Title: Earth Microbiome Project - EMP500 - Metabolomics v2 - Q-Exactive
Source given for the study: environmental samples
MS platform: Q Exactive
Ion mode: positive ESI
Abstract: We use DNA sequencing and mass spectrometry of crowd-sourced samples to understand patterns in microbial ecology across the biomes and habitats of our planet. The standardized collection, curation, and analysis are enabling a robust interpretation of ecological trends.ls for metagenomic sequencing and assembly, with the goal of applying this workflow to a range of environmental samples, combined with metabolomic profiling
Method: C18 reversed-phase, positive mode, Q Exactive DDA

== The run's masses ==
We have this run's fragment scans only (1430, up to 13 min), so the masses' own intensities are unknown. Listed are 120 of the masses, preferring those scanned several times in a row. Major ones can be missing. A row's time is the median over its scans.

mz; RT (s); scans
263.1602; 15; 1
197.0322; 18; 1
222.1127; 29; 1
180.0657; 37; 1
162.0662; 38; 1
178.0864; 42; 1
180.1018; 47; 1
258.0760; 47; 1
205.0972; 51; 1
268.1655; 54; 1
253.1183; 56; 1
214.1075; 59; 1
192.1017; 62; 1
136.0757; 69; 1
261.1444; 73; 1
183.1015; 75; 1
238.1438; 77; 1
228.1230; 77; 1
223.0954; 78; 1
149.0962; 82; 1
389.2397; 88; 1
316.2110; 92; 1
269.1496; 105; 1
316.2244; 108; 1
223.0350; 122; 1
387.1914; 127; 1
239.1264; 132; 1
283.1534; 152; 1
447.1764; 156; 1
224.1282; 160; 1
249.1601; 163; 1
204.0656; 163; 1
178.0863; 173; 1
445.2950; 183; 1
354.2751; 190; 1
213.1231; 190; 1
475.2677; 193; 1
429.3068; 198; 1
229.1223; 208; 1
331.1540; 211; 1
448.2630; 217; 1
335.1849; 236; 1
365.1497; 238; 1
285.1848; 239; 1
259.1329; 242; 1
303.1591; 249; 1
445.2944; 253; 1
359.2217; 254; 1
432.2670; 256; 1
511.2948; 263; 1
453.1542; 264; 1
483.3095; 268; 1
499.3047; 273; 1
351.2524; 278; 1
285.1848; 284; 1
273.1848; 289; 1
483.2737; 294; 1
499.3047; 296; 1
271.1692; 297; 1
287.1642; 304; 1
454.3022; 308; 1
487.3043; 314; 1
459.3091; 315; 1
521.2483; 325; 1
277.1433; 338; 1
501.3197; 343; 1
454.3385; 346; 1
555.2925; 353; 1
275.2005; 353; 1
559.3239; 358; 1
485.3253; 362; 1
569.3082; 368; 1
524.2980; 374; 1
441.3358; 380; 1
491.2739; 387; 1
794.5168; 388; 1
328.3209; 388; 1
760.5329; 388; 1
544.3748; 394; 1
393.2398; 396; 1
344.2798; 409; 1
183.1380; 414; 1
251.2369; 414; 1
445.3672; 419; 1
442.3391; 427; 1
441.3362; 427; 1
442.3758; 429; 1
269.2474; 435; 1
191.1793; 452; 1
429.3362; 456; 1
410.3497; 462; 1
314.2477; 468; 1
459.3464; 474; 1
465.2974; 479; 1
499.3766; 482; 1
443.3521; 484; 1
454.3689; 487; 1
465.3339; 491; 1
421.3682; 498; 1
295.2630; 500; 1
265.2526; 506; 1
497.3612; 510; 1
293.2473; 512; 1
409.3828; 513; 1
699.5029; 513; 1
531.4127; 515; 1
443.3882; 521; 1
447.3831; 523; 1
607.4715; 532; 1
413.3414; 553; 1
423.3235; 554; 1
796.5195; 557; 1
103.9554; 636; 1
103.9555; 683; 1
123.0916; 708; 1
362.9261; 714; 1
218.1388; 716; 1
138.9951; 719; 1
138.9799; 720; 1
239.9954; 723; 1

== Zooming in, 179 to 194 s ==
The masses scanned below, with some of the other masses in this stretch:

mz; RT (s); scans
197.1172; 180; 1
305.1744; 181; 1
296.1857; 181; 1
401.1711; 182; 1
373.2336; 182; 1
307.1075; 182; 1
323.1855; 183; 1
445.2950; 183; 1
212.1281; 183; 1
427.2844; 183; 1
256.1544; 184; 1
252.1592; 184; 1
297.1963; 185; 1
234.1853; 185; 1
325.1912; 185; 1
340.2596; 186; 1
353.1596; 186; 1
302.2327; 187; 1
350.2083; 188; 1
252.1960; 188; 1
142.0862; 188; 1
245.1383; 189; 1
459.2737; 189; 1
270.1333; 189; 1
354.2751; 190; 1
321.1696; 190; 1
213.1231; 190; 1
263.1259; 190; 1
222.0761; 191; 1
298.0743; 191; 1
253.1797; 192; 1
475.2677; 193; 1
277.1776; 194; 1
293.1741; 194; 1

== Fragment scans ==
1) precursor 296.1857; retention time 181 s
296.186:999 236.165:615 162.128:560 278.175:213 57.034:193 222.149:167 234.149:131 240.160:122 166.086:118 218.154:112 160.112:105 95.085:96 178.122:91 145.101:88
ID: Ion formula C16H26NO4+; adduct and structure open. (p = 0.99).
Peaks: m/z 57.034 C3H5O+ | m/z 95.085 C7H11+ | m/z 160.112 C11H14N+ | m/z 162.128 C11H16N+ | m/z 166.086 C9H12NO2+ | m/z 178.122 C11H16NO+ | m/z 218.154 C14H20NO+ | m/z 222.149 C13H20NO2+ | m/z 234.149 C14H20NO2+ | m/z 236.165 C14H22NO2+ | m/z 240.160 C13H22NO3+ | m/z 278.175 C16H24NO3+ | m/z 296.186 C16H26NO4+ (precursor)

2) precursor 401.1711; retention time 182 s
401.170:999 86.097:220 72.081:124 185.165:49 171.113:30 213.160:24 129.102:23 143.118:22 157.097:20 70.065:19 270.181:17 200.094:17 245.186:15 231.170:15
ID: Best ion formula, uncertain: C21H25N2O6+. This ion alone may not settle the call. (p = 0.61).
Peaks: m/z 70.065 C4H8N+ | m/z 72.081 C4H10N+ | m/z 86.097 C5H12N+ | m/z 129.102 C6H13N2O+ | m/z 143.118 C7H15N2O+ | m/z 157.097 C7H13N2O2+ | m/z 171.113 C8H15N2O2+ | m/z 401.170 C21H25N2O6+ (precursor)

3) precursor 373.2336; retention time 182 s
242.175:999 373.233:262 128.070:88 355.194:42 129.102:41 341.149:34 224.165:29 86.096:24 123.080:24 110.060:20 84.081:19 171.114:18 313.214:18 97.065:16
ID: Best ion formula, uncertain: C18H33N2O6+. (p = 0.55).
Peaks: m/z 128.070 C6H10NO2+ | m/z 129.102 C6H13N2O+ | m/z 242.175 C13H24NO3+ | m/z 373.233 C18H33N2O6+ (precursor)
Structure candidates for C18H32N2O6 [M+H]+, most likely first: CCCC(C)(O)CC(C)(C)C(=O)NCCC(=O)N(CC(C)=O)CC(=O)O 0.21 | CN(CCCCCCCCN(C)C(=O)CCC(=O)O)C(=O)CCC(=O)O 0.05 | Bengamide E', CCC(C)C=CC(O)C(O)C(O)C(OC)C(=O)NC1CCCCNC1=O 0.04 | COC(=O)CC(=O)N(C)CCCCCCCCN(C)C(=O)CC(=O)OC 0.03 | something else 0.67

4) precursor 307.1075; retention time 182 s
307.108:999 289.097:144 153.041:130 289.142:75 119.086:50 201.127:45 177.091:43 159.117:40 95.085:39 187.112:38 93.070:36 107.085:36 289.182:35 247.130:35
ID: Ion formula C18H15N2O3+; adduct and structure open. This scan alone may not settle the call.

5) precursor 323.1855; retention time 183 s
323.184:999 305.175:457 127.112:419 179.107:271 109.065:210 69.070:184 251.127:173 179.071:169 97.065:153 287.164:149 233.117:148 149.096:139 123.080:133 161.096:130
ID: Best ion formula, uncertain: C18H27O5+. (p = 0.84).
Peaks: m/z 69.070 C5H9+ | m/z 97.065 C6H9O+ | m/z 109.065 C7H9O+ | m/z 123.080 C8H11O+ | m/z 127.112 C8H15O+ | m/z 149.096 C10H13O+ | m/z 161.096 C11H13O+ | m/z 179.071 C10H11O3+ | m/z 179.107 C11H15O2+ | m/z 233.117 C14H17O3+ | m/z 287.164 C18H23O3+ | m/z 305.175 C18H25O4+ | m/z 323.184 C18H27O5+ (precursor)

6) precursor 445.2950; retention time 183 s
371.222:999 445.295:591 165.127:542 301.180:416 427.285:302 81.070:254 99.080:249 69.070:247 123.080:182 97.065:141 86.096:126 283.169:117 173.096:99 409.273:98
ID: The ion is best explained as C27H41O5+.
Peaks: m/z 69.070 C5H9+ | m/z 81.070 C6H9+ | m/z 97.065 C6H9O+ | m/z 99.080 C6H11O+ | m/z 123.080 C8H11O+ | m/z 165.127 C11H17O+ | m/z 173.096 C12H13O+ | m/z 283.169 C19H23O2+ | m/z 301.180 C19H25O3+ | m/z 371.222 C23H31O4+ | m/z 409.273 C27H37O3+ | m/z 427.285 C27H39O4+ | m/z 445.295 C27H41O5+ (precursor)

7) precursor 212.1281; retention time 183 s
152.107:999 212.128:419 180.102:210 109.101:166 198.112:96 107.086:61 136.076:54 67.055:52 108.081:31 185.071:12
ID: Likely formula C11H17NO3 ([M+H]+, ion C11H18NO3+). (p = 0.72).
Peaks: m/z 67.055 C5H7+ | m/z 107.086 C8H11+ | m/z 109.101 C8H13+ | m/z 136.076 C8H10NO+ | m/z 152.107 C9H14NO+ | m/z 180.102 C10H14NO2+ | m/z 198.112 C10H16NO3+ | m/z 212.128 C11H18NO3+ (precursor)

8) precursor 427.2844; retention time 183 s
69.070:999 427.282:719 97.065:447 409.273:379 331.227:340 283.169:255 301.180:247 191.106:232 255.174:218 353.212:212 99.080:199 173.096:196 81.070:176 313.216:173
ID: Ion formula C27H39O4+; adduct and structure open. (p = 0.99).
Peaks: m/z 69.070 C5H9+ | m/z 81.070 C6H9+ | m/z 97.065 C6H9O+ | m/z 99.080 C6H11O+ | m/z 173.096 C12H13O+ | m/z 191.106 C12H15O2+ | m/z 255.174 C18H23O+ | m/z 283.169 C19H23O2+ | m/z 301.180 C19H25O3+ | m/z 313.216 C21H29O2+ | m/z 331.227 C21H31O3+ | m/z 353.212 C23H29O3+ | m/z 409.273 C27H37O3+ | m/z 427.282 C27H39O4+ (precursor)

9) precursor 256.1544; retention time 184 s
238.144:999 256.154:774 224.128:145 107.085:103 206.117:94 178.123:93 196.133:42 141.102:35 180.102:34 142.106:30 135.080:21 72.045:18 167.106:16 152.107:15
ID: Likely formula C13H21NO4 ([M+H]+, ion C13H22NO4+). (p = 0.85).
Peaks: m/z 107.085 C8H11+ | m/z 178.123 C11H16NO+ | m/z 196.133 C11H18NO2+ | m/z 206.117 C12H16NO2+ | m/z 224.128 C12H18NO3+ | m/z 238.144 C13H20NO3+ | m/z 256.154 C13H22NO4+ (precursor)

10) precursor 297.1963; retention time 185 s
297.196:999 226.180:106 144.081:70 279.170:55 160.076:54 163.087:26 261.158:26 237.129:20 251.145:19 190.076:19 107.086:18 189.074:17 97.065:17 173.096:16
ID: Ion formula C19H25N2O+; adduct and structure open. This scan alone may not settle the call.

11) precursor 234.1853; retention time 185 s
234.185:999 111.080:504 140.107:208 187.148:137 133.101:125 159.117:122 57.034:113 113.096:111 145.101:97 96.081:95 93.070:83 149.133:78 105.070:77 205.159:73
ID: Ion formula C15H24NO+; adduct and structure open. (p = 0.98).
Peaks: m/z 57.034 C3H5O+ | m/z 93.070 C7H9+ | m/z 96.081 C6H10N+ | m/z 105.070 C8H9+ | m/z 111.080 C7H11O+ | m/z 113.096 C7H13O+ | m/z 140.107 C8H14NO+ | m/z 149.133 C11H17+ | m/z 187.148 C14H19+ | m/z 205.159 C14H21O+ | m/z 234.185 C15H24NO+ (precursor)

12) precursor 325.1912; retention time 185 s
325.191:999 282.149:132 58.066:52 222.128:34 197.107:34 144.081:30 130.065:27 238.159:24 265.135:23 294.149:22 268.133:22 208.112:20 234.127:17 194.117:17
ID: Ion formula C20H25N2O2+; adduct and structure open. (p = 0.97).
Peaks: m/z 58.066 C3H8N+ | m/z 130.065 C9H8N+ | m/z 144.081 C10H10N+ | m/z 194.117 C11H16NO2+ | m/z 197.107 C13H13N2+ | m/z 208.112 C15H14N+ | m/z 222.128 C16H16N+ | m/z 234.127 C17H16N+ | m/z 238.159 C17H20N+ | m/z 268.133 C17H18NO2+ | m/z 282.149 C18H20NO2+ | m/z 294.149 C19H20NO2+ | m/z 325.191 C20H25N2O2+ (precursor)

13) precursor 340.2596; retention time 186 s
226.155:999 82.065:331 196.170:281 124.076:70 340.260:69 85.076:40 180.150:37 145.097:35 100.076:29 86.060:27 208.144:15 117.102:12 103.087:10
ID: Best ion formula, uncertain: C18H34N3O3+. (p = 0.58).
Peaks: m/z 82.065 C5H8N+ | m/z 124.076 C7H10NO+ | m/z 196.170 C12H22NO+ | m/z 226.155 C11H20N3O2+ | m/z 340.260 C18H34N3O3+ (precursor)
Structure candidates for C18H33N3O3 [M+H]+, most likely first: CNC(=O)CC1CCN(C(=O)NCCOC2CCCCC2C)CC1 0.13 | something else 0.87

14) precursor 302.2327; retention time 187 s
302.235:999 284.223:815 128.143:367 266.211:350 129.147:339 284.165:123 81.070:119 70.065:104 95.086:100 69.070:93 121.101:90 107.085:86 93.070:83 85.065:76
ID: Precursor loses H2O to 284.223, 2 H2O to 266.211. Low-mass fragments fit 128.143 C8H18N+, 95.086 C7H11+, 93.070 C7H9+, 85.065 C5H9O+, 81.070 C6H9+, 70.065 C4H8N+, 69.070 C5H9+. No formula scored well. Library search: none.

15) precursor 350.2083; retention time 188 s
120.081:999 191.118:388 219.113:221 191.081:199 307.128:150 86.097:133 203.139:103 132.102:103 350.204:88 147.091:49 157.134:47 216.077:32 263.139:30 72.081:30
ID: Likely formula C18H27N3O4 ([M+H]+, ion C18H28N3O4+). (p = 0.95).
Peaks: m/z 86.097 C5H12N+ | m/z 120.081 C8H10N+ | m/z 132.102 C6H14NO2+ | m/z 147.091 C9H11N2+ | m/z 157.134 C8H17N2O+ | m/z 191.081 C10H11N2O2+ | m/z 191.118 C11H15N2O+ | m/z 203.139 C9H19N2O3+ | m/z 219.113 C12H15N2O2+ | m/z 350.204 C18H28N3O4+ (precursor)
Structure candidates for C18H27N3O4 [M+H]+, most likely first: Ala-Phe-Leu, CC(C)CC(NC(=O)C(Cc1ccccc1)NC(=O)C(C)N)C(=O)O 0.16 | Ala-Phe-Ile, CCC(C)C(NC(=O)C(Cc1ccccc1)NC(=O)C(C)N)C(=O)O 0.12 | something else 0.72

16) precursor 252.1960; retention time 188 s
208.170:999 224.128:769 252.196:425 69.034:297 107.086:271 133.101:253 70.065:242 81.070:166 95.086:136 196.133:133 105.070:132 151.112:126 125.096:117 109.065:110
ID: Ion formula C15H26NO2+; adduct and structure open. (p = 0.98).
Peaks: m/z 69.034 C4H5O+ | m/z 81.070 C6H9+ | m/z 95.086 C7H11+ | m/z 105.070 C8H9+ | m/z 107.086 C8H11+ | m/z 109.065 C7H9O+ | m/z 125.096 C8H13O+ | m/z 151.112 C10H15O+ | m/z 196.133 C11H18NO2+ | m/z 208.170 C13H22NO+ | m/z 252.196 C15H26NO2+ (precursor)

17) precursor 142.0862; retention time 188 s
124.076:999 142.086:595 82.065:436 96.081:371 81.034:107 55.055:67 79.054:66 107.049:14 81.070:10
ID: Ion formula C7H12NO2+; adduct and structure open. (p = 1.00).
Peaks: m/z 55.055 C4H7+ | m/z 79.054 C6H7+ | m/z 81.034 C5H5O+ | m/z 82.065 C5H8N+ | m/z 96.081 C6H10N+ | m/z 124.076 C7H10NO+ | m/z 142.086 C7H12NO2+ (precursor)
Structure candidates for C7H11NO2 [M+H]+, most likely first: O=C1CCN2CCC(O)C12 (in silico) 0.07 | 2-oxa-6-azatricyclo[4.2.1.03,7]nonan-8-ol, OC1C2CN3CCC(O2)C13 0.07 | 6-hydroxy-2,3,5,6,7,8-hexahydropyrrolizin-1-one, O=C1CCN2CC(O)CC12 0.04 | something else 0.82

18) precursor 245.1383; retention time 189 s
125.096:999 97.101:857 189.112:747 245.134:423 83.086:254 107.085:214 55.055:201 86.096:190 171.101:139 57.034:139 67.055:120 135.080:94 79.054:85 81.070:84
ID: Precursor loses C6H10O5 to 83.086. Low-mass fragments fit 125.096 C8H13O+, 107.085 C8H11+, 97.101 C7H13+, 86.096 C5H12N+, 83.086 C6H11+, 81.070 C6H9+, 79.054 C6H7+, 67.055 C5H7+, 57.034 C3H5O+. No formula scored well. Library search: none.

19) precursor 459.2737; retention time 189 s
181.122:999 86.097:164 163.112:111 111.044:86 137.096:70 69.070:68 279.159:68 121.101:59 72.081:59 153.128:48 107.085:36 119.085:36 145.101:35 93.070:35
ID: Low-mass fragments fit 163.112 C11H15O+, 137.096 C9H13O+, 111.044 C6H7O2+, 86.097 C5H12N+, 72.081 C4H10N+, 69.070 C5H9+. No formula scored well. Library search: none.

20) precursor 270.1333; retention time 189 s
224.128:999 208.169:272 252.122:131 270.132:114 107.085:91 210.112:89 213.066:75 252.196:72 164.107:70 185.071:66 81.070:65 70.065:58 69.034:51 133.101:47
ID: Ion formula C13H20NO5+; adduct and structure open. (p = 0.97).
Peaks: m/z 69.034 C4H5O+ | m/z 70.065 C4H8N+ | m/z 81.070 C6H9+ | m/z 107.085 C8H11+ | m/z 164.107 C10H14NO+ | m/z 210.112 C11H16NO3+ | m/z 224.128 C12H18NO3+ | m/z 252.122 C13H18NO4+ | m/z 270.132 C13H20NO5+ (precursor)

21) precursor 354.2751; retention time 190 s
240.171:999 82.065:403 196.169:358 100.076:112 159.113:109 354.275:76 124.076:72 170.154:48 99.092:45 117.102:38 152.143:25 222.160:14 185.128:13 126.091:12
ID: Likely formula C19H35N3O3 ([M+H]+, ion C19H36N3O3+). (p = 0.82).
Peaks: m/z 82.065 C5H8N+ | m/z 99.092 C5H11N2+ | m/z 100.076 C5H10NO+ | m/z 124.076 C7H10NO+ | m/z 170.154 C10H20NO+ | m/z 196.169 C12H22NO+ | m/z 240.171 C12H22N3O2+ | m/z 354.275 C19H36N3O3+ (precursor)

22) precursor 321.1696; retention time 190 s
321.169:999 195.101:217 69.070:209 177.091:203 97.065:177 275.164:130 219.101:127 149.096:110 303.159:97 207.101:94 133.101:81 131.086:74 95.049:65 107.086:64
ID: Likely formula C18H24O5 ([M+H]+, ion C18H25O5+). (p = 0.82).
Peaks: m/z 69.070 C5H9+ | m/z 95.049 C6H7O+ | m/z 97.065 C6H9O+ | m/z 107.086 C8H11+ | m/z 131.086 C10H11+ | m/z 149.096 C10H13O+ | m/z 177.091 C11H13O2+ | m/z 195.101 C11H15O3+ | m/z 207.101 C12H15O3+ | m/z 219.101 C13H15O3+ | m/z 275.164 C17H23O3+ | m/z 303.159 C18H23O4+ | m/z 321.169 C18H25O5+ (precursor)
Structure candidates for C18H24O5 [M+H]+, most likely first: CC(=O)C1=C(O)C(O)(C(=O)CC=C(C)C)C(CC=C(C)C)C1=O 0.49 | something else 0.51

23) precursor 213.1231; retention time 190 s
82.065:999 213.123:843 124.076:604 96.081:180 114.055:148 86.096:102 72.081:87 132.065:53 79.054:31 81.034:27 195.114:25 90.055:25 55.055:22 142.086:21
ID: Ion formula C10H17N2O3+; adduct and structure open. (p = 0.94).
Peaks: m/z 72.081 C4H10N+ | m/z 82.065 C5H8N+ | m/z 86.096 C5H12N+ | m/z 96.081 C6H10N+ | m/z 114.055 C5H8NO2+ | m/z 124.076 C7H10NO+ | m/z 132.065 C5H10NO3+ | m/z 213.123 C10H17N2O3+ (precursor)

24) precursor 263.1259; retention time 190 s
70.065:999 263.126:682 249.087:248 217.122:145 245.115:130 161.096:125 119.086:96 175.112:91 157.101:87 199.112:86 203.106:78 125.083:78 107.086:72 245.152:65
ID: Precursor loses H2O to 245.115, CH2O2 to 217.122. Low-mass fragments fit 119.086 C9H11+, 107.086 C8H11+, 70.065 C4H8N+. No formula scored well. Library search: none.

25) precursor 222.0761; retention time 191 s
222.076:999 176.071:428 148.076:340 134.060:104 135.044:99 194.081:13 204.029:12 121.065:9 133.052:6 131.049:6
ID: Likely formula C11H11NO4 ([M+H]+, ion C11H12NO4+). (p = 0.88).
Peaks: m/z 134.060 C8H8NO+ | m/z 135.044 C8H7O2+ | m/z 148.076 C9H10NO+ | m/z 176.071 C10H10NO2+ | m/z 222.076 C11H12NO4+ (precursor)
Structure candidates for C11H11NO4 [M+H]+, most likely first: 1-(4-hydroxyphenyl)-5-oxopyrrolidine-2-carboxylic acid, O=C(O)C1CCC(=O)N1c1ccc(O)cc1 0.16 | O=C(O)C1CCC(=O)N1c1ccccc1O (in silico) 0.07 | something else 0.77

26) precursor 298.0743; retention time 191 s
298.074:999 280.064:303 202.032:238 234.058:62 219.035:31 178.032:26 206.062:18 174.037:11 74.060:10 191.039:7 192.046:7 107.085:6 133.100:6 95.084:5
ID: Likely formula C13H15NO5S ([M+H]+, ion C13H16NO5S+). This scan alone may not settle the call. (p = 0.76).
Peaks: m/z 178.032 C9H8NOS+ | m/z 202.032 C11H8NOS+ | m/z 219.035 C11H9NO2S+• | m/z 234.058 C12H12NO2S+ | m/z 280.064 C13H14NO4S+ | m/z 298.074 C13H16NO5S+ (precursor)

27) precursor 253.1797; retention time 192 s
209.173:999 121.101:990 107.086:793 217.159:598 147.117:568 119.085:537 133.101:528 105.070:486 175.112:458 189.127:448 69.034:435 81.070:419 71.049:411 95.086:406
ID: Precursor loses 2 H2O to 217.159. Low-mass fragments fit 119.085 C9H11+, 107.086 C8H11+, 105.070 C8H9+, 95.086 C7H11+, 81.070 C6H9+, 71.049 C4H7O+, 69.034 C4H5O+. No formula scored well. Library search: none.

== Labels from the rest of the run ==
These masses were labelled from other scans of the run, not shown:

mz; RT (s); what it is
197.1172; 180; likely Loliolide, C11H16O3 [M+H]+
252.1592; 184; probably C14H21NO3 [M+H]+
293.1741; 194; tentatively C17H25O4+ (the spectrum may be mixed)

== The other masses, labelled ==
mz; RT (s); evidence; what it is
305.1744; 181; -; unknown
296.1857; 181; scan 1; C16H26NO4+
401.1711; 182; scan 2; tentatively C21H25N2O6+
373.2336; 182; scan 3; tentatively C18H33N2O6+
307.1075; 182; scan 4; probably C18H15N2O3+
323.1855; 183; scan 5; tentatively C18H27O5+
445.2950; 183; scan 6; C27H41O5+
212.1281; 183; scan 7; probably C11H17NO3 [M+H]+
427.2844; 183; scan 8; C27H39O4+
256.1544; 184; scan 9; probably C13H21NO4 [M+H]+
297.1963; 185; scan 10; probably C19H25N2O+
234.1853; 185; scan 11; C15H24NO+
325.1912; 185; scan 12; C20H25N2O2+
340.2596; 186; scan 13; tentatively C18H34N3O3+
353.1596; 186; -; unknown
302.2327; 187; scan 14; unknown
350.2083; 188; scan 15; probably C18H27N3O4 [M+H]+
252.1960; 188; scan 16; C15H26NO2+
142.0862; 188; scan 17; C7H12NO2+
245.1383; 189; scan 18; unknown
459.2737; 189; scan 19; unknown
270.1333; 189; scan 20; C13H20NO5+
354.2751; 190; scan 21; probably C19H35N3O3 [M+H]+
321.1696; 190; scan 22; probably C18H24O5 [M+H]+
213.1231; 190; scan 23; C10H17N2O3+
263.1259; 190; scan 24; unknown
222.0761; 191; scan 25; probably C11H11NO4 [M+H]+
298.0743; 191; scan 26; probably C13H15NO5S [M+H]+
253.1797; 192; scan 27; unknown
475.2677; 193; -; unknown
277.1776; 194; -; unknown